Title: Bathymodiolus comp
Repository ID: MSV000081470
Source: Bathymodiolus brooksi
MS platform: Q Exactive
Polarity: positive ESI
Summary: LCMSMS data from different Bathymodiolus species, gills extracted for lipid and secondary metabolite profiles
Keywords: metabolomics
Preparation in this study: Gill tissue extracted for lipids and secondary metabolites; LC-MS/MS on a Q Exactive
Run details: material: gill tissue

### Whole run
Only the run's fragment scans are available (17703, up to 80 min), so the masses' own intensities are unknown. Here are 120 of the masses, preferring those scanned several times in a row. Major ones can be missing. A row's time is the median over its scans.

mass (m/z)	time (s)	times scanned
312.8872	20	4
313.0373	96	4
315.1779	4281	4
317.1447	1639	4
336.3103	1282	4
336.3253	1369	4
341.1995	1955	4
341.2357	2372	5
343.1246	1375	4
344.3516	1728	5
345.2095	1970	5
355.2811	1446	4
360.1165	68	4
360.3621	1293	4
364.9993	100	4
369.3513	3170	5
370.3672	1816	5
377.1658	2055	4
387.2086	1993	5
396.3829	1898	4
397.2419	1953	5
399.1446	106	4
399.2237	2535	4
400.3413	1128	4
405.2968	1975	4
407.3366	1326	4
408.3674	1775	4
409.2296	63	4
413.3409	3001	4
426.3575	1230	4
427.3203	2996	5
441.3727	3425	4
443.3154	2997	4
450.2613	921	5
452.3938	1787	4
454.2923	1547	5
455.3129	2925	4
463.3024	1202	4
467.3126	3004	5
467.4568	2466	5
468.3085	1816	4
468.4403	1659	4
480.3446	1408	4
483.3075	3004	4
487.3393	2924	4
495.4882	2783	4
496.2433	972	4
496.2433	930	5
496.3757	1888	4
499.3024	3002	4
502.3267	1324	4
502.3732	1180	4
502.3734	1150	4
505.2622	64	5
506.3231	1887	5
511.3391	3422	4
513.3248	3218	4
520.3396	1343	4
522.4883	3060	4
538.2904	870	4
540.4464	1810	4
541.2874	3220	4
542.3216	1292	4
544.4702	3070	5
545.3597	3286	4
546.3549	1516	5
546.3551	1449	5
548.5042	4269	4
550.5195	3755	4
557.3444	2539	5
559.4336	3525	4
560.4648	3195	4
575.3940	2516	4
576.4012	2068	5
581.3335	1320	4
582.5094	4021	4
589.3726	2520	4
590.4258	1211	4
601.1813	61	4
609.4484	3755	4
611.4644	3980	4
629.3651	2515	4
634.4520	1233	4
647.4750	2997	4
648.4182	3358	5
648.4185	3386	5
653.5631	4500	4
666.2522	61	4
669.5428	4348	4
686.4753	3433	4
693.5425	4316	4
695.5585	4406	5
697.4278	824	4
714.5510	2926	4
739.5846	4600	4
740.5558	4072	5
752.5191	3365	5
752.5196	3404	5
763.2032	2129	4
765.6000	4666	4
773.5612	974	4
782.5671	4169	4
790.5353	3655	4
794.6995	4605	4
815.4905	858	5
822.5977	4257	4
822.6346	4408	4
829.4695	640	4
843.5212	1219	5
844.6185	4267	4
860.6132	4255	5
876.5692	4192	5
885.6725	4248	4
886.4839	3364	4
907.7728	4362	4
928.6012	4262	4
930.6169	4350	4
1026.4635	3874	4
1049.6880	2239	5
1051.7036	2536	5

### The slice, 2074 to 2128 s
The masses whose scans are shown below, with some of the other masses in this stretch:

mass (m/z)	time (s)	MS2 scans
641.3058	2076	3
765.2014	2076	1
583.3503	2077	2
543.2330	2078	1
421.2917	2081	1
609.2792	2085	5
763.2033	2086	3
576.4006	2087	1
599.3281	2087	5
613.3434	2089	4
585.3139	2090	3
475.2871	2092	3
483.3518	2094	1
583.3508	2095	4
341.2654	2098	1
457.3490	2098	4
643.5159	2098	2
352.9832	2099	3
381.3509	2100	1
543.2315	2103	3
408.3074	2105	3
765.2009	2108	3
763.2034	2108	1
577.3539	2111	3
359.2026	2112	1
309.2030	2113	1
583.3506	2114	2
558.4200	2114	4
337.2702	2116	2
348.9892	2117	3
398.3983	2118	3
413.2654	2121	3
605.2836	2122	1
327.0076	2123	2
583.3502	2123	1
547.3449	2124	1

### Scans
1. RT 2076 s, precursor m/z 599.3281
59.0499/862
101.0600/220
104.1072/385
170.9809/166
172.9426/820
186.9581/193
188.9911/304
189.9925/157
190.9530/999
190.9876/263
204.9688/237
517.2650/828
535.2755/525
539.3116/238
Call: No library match. No formula scored well. Fragments with one fitting formula: 104.1072 C5H14NO+, 101.0600 C5H9O2+.

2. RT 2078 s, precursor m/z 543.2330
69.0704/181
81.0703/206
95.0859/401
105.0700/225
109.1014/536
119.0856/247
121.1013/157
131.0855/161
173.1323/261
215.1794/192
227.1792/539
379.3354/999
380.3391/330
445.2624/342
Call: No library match. No formula scored well. Fragments with one fitting formula: 173.1323 C13H17+, 131.0855 C10H11+, 121.1013 C9H13+, 119.0856 C9H11+, 109.1014 C8H13+, 105.0700 C8H9+, 95.0859 C7H11+, 81.0703 C6H9+, 69.0704 C5H9+.

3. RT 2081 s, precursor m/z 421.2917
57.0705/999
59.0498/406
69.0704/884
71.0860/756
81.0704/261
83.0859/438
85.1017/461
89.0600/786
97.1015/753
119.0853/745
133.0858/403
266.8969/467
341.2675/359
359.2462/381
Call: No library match. No formula scored well. Fragments with one fitting formula: 133.0858 C6H13O3+, 119.0853 C9H11+, 97.1015 C7H13+, 89.0600 C4H9O2+, 85.1017 C6H13+, 83.0859 C6H11+, 81.0704 C6H9+, 71.0860 C5H11+, 69.0704 C5H9+, 59.0498 C3H7O+, 57.0705 C4H9+.

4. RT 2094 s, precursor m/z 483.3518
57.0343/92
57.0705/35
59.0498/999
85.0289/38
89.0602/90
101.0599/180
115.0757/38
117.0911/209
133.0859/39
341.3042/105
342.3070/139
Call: Likely PPG (8), CC(O)COC(C)COC(C)COC(C)COC(C)COC(C)COC(C)COC(C)CO or a close isomer (C24H50O9, [M+H]+). (p = 0.80). Likely class: Organooxygen compounds.
Structure candidates for C24H50O9 [M+H]+, most likely first:
  PPG (8), CC(O)COC(C)COC(C)COC(C)COC(C)COC(C)COC(C)COC(C)CO 0.22
  CC(O)COC(C)COC(C)COC(C)COCC(C)OCC(C)OCC(C)OCC(C)O 0.13
  other 0.65
Peaks:
  117.0911: C6H13O2+
  101.0599: C5H9O2+
  89.0602: C4H9O2+
  59.0498: C3H7O+
  57.0343: C3H5O+

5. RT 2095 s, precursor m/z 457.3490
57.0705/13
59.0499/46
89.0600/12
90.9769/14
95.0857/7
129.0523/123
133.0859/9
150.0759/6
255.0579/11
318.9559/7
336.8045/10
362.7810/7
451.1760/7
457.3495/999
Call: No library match. No formula scored well. Fragments with one fitting formula: 133.0859 C6H13O3+, 95.0857 C7H11+, 89.0600 C4H9O2+, 59.0499 C3H7O+, 57.0705 C4H9+.

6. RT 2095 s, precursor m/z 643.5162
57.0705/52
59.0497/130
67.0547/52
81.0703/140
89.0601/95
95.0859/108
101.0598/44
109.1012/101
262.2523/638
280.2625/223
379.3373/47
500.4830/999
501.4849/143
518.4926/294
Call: Tentatively CCCCCCCCCC=CCCC=CC(O)C(COP(=O)(O)CCN)NC(=O)CCCCCCCCCCCCCCC or a related isomer (C36H71N2O5P, [M+H]+). (p = 0.52). Likely class: Sphingolipids.
Structure candidates for C36H71N2O5P [M+H]+, most likely first:
  CCCCCCCCCC=CCCC=CC(O)C(COP(=O)(O)CCN)NC(=O)CCCCCCCCCCCCCCC 0.38
  other 0.62
Peaks:
  518.4926: C34H64NO2+
  500.4830: C34H62NO+
  109.1012: C8H13+
  101.0598: C5H9O2+
  95.0859: C7H11+
  81.0703: C6H9+
  67.0547: C5H7+
  59.0497: C3H7O+
  57.0705: C4H9+

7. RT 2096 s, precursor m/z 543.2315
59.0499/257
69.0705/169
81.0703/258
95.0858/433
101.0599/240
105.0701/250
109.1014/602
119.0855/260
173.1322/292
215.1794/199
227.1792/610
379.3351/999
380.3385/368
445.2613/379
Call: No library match. No formula scored well. Fragments with one fitting formula: 119.0855 C9H11+, 109.1014 C8H13+, 105.0701 C8H9+, 101.0599 C5H9O2+, 95.0858 C7H11+, 81.0703 C6H9+, 69.0705 C5H9+.

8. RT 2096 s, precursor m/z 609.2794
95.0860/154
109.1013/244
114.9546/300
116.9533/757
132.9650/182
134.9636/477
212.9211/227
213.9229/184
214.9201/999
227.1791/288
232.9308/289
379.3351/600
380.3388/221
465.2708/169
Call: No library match. No formula scored well. Fragments with one fitting formula: 109.1013 C8H13+, 95.0860 C7H11+.

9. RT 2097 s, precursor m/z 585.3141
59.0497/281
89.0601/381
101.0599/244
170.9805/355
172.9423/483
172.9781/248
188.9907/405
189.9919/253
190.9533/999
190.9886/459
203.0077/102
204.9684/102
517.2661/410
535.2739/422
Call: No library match. No formula scored well. Fragments with one fitting formula: 101.0599 C5H9O2+, 89.0601 C4H9O2+, 59.0497 C3H7O+.

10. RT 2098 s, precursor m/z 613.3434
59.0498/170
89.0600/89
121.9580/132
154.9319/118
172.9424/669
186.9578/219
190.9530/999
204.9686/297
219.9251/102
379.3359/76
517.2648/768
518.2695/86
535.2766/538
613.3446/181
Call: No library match. No formula scored well. Fragments with one fitting formula: 89.0600 C4H9O2+, 59.0498 C3H7O+.

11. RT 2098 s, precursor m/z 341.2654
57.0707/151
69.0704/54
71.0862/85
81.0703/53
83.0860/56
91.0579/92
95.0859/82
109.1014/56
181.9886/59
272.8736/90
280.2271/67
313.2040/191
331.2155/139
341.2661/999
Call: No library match. No formula scored well. Fragments with one fitting formula: 109.1014 C8H13+, 95.0859 C7H11+, 83.0860 C6H11+, 81.0703 C6H9+, 71.0862 C5H11+, 69.0704 C5H9+.

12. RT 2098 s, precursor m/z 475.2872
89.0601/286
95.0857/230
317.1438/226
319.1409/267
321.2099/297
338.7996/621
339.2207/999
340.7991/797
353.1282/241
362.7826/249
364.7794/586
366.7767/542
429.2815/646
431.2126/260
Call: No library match. No formula scored well. Fragments with one fitting formula: 95.0857 C7H11+, 89.0601 C4H9O2+.

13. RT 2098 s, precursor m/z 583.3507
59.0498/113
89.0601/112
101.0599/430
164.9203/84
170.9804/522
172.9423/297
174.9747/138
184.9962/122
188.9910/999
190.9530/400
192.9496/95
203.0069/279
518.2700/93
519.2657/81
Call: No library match. No formula scored well. Fragments with one fitting formula: 101.0599 C5H9O2+, 89.0601 C4H9O2+, 59.0498 C3H7O+.

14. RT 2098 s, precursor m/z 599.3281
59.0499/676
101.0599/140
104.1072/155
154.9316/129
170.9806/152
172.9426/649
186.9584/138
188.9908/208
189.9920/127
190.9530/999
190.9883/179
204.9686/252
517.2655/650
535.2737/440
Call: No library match. No formula scored well. Fragments with one fitting formula: 104.1072 C5H14NO+, 101.0599 C5H9O2+, 59.0499 C3H7O+.

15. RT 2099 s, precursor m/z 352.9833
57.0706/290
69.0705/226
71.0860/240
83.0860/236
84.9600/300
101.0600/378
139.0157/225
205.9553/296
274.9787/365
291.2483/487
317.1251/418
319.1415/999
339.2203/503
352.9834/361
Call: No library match. No formula scored well. Fragments with one fitting formula: 101.0600 C5H9O2+, 83.0860 C6H11+, 71.0860 C5H11+, 69.0705 C5H9+.

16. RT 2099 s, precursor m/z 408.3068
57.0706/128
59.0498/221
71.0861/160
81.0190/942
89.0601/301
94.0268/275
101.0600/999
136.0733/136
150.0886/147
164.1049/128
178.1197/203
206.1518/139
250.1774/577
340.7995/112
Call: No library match. No formula scored well. Fragments with one fitting formula: 101.0600 C5H9O2+, 89.0601 C4H9O2+, 71.0861 C5H11+, 59.0498 C3H7O+.

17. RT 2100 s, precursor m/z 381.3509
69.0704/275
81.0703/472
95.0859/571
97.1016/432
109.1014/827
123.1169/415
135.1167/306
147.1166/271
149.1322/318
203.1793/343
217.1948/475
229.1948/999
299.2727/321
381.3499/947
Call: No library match. No formula scored well. Fragments with one fitting formula: 147.1166 C11H15+, 135.1167 C10H15+, 123.1169 C9H15+, 109.1014 C8H13+, 97.1016 C7H13+, 95.0859 C7H11+, 81.0703 C6H9+, 69.0704 C5H9+.

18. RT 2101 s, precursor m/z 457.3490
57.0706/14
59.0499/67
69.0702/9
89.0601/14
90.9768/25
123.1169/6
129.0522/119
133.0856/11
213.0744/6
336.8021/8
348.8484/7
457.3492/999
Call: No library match. No formula scored well. Fragments with one fitting formula: 123.1169 C9H15+, 89.0601 C4H9O2+, 69.0702 C5H9+.

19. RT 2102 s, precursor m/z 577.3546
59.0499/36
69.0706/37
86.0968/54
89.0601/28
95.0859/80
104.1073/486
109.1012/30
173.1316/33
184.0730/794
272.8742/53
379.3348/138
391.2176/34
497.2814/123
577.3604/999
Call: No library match. No formula scored well. Fragments with one fitting formula: 104.1073 C5H14NO+, 95.0859 C7H11+, 86.0968 C5H12N+.

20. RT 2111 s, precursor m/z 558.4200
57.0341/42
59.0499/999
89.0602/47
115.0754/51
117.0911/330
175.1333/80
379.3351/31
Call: [M+NH4]+ of C27H56O10; best candidate, uncertain: PPG (9), CC(O)COC(C)COC(C)COC(C)COC(C)COC(C)COC(C)COC(C)COC(C)CO. (p = 0.58). Likely class: Organooxygen compounds.
Structure candidates for C27H56O10 [M+NH4]+, most likely first:
  PPG (9), CC(O)COC(C)COC(C)COC(C)COC(C)COC(C)COC(C)COC(C)COC(C)CO 0.58
  other 0.42
Peaks:
  175.1333: C9H19O3+
  117.0911: C6H13O2+
  115.0754: C6H11O2+
  89.0602: C4H9O2+
  59.0499: C3H7O+
  57.0341: C3H5O+

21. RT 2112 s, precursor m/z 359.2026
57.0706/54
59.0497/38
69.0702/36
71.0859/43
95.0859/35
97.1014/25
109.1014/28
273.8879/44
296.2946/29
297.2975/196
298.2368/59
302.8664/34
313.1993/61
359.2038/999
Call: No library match. No formula scored well. Neutral losses: CH2O2 to 313.1993. Fragments with one fitting formula: 109.1014 C8H13+, 97.1014 C7H13+, 95.0859 C7H11+, 71.0859 C5H11+, 69.0702 C5H9+, 59.0497 C3H7O+.

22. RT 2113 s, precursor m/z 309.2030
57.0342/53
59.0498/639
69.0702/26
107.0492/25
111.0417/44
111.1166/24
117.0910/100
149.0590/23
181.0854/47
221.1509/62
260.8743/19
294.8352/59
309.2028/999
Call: [M+Na]+ of C16H30O4; best candidate, uncertain: 2,2,4-Trimethyl-1,3-pentadienol diisobutyrate, CC(C)C(=O)OCC(C)(C)C(OC(=O)C(C)C)C(C)C. (p = 0.52).
Structure candidates for C16H30O4 [M+Na]+, most likely first:
  2,2,4-Trimethyl-1,3-pentadienol diisobutyrate, CC(C)C(=O)OCC(C)(C)C(OC(=O)C(C)C)C(C)C 0.52
  other 0.48
Peaks:
  309.2028: C16H30NaO4+ precursor
  221.1509: C12H22NaO2+ loss of C4H8O2
  117.0910: C6H13O2+
  111.0417: C4H8NaO2+
  69.0702: C5H9+
  59.0498: C3H7O+
  57.0342: C3H5O+

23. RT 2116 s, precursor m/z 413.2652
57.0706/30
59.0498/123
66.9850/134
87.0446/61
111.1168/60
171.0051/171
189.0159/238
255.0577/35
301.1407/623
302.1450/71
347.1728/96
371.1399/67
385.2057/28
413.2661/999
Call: Ion formula probably C24H38NaO4+.

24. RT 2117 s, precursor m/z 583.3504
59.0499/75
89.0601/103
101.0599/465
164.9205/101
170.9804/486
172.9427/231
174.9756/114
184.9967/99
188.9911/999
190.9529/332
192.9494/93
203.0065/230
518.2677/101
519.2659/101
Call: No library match. No formula scored well. Fragments with one fitting formula: 101.0599 C5H9O2+, 89.0601 C4H9O2+, 59.0499 C3H7O+.

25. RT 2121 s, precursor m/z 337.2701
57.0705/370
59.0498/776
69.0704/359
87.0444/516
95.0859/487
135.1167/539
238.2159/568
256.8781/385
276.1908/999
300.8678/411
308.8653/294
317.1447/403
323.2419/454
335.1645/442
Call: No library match. No formula scored well. Fragments with one fitting formula: 135.1167 C10H15+, 95.0859 C7H11+, 87.0444 C4H7O2+, 69.0704 C5H9+, 59.0498 C3H7O+, 57.0705 C4H9+.

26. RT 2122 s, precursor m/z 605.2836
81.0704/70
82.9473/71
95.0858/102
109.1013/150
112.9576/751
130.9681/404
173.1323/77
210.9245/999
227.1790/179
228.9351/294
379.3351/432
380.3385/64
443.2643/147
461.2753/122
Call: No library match. No formula scored well. Fragments with one fitting formula: 109.1013 C8H13+, 95.0858 C7H11+, 81.0704 C6H9+.

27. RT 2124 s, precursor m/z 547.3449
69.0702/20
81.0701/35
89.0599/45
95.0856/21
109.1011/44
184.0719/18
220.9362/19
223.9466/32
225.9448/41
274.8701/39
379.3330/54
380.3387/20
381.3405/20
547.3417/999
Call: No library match. No formula scored well. Fragments with one fitting formula: 109.1011 C8H13+, 95.0856 C7H11+, 89.0599 C4H9O2+, 81.0701 C6H9+, 69.0702 C5H9+.

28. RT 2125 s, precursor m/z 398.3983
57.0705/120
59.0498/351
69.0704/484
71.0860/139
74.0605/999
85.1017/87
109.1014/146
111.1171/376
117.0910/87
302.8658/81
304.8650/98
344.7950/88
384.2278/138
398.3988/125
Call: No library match. Ranked ion formulas (unconfirmed): C25H52NO2+ 0.79. Top candidate: [M+H]+ of C25H51NO2. Assuming C25H52NO2+: assigned ions: 117.0910 C6H13O2+, 111.1171 C8H15+, 109.1014 C8H13+, 85.1017 C6H13+, 74.0605 C3H8NO+, 71.0860 C5H11+, 69.0704 C5H9+, 59.0498 C3H7O+, 57.0705 C4H9+.

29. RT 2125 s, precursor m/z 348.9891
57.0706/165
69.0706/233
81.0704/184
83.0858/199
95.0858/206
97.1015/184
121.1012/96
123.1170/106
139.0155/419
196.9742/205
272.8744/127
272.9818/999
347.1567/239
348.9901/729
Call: Likely formula C9H18Cl3O4P ([M+Na]+, ion C9H18Cl3NaO4P+). (p = 0.77).
Structure candidates for C9H18Cl3O4P [M+Na]+, most likely first:
  Tris(1-chloro-2-propyl)phosphate, CC(CCl)OP(=O)(OC(C)CCl)OC(C)CCl 0.10
  Tris(3-chloropropyl) phosphate, O=P(OCCCCl)(OCCCCl)OCCCCl 0.03
  other 0.87
Peaks:
  348.9901: C9H18Cl3NaO4P+ precursor
  272.9818: C6H13Cl2NaO4P+ loss of C3H5Cl
  123.1170: C9H15+
  121.1012: C9H13+
  97.1015: C7H13+
  95.0858: C7H11+
  83.0858: C6H11+
  81.0704: C6H9+
  69.0706: C5H9+
  57.0706: C4H9+

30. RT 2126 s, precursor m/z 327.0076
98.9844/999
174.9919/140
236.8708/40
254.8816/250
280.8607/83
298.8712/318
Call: Ion formula probably C9H19Cl3O4P+. (p = 0.66). Likely class: Organic phosphoric acids and derivatives.
Structure candidates for C9H18Cl3O4P [M+H]+, most likely first:
  Tris(1-chloro-2-propyl)phosphate, CC(CCl)OP(=O)(OC(C)CCl)OC(C)CCl 0.22
  other 0.78

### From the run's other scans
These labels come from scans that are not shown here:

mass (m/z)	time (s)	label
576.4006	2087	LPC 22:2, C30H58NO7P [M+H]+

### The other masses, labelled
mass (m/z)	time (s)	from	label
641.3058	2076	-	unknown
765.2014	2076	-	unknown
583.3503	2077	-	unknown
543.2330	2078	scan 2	unknown
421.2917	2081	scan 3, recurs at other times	unknown (perhaps background, or a peak's tail)
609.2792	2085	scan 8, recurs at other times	unknown (perhaps background, or a peak's tail)
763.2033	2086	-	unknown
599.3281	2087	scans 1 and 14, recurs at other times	unknown (perhaps background, or a peak's tail)
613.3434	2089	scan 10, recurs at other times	unknown (perhaps background, or a peak's tail)
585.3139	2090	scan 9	unknown
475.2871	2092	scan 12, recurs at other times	unknown (perhaps background, or a peak's tail)
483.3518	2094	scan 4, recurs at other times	likely PPG (8) or an isomer, C24H50O9 [M+H]+, usually a lab contaminant (perhaps background, or a peak's tail)
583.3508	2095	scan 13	unknown
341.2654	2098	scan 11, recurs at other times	unknown (perhaps background, or a peak's tail)
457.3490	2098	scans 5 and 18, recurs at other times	unknown (perhaps background, or a peak's tail)
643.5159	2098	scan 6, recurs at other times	tentatively CCCCCCCCCC=CCCC=CC(O)C(COP(=O)(O)CCN)NC(=O)CCCCCCCCCCCCCCC or an isomer, C36H71N2O5P [M+H]+ (perhaps background, or a peak's tail)
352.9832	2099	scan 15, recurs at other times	unknown (perhaps background, or a peak's tail)
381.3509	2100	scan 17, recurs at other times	unknown (perhaps background, or a peak's tail)
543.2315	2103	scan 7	unknown
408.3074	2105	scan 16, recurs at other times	unknown (perhaps background, or a peak's tail)
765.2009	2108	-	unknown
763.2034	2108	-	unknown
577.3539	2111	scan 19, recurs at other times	unknown (perhaps background, or a peak's tail)
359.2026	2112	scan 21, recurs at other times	unknown (perhaps background, or a peak's tail)
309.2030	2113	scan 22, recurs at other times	tentatively 2,2,4-Trimethyl-1,3-pentadienol diisobutyrate, C16H30O4 [M+Na]+, usually a lab contaminant (perhaps background, or a peak's tail)
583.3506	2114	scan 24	unknown
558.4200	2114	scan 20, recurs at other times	tentatively PPG (9), C27H56O10 [M+NH4]+, usually a lab contaminant (perhaps background, or a peak's tail)
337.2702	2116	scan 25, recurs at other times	unknown (perhaps background, or a peak's tail)
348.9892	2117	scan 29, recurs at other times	probably C9H18Cl3O4P [M+Na]+ (perhaps background, or a peak's tail)
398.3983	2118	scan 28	unknown
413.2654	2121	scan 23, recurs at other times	tentatively C24H38NaO4+ (perhaps background, or a peak's tail)
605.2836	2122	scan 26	unknown
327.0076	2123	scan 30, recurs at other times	tentatively C9H19Cl3O4P+ (perhaps background, or a peak's tail)
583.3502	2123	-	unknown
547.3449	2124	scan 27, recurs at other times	unknown (perhaps background, or a peak's tail)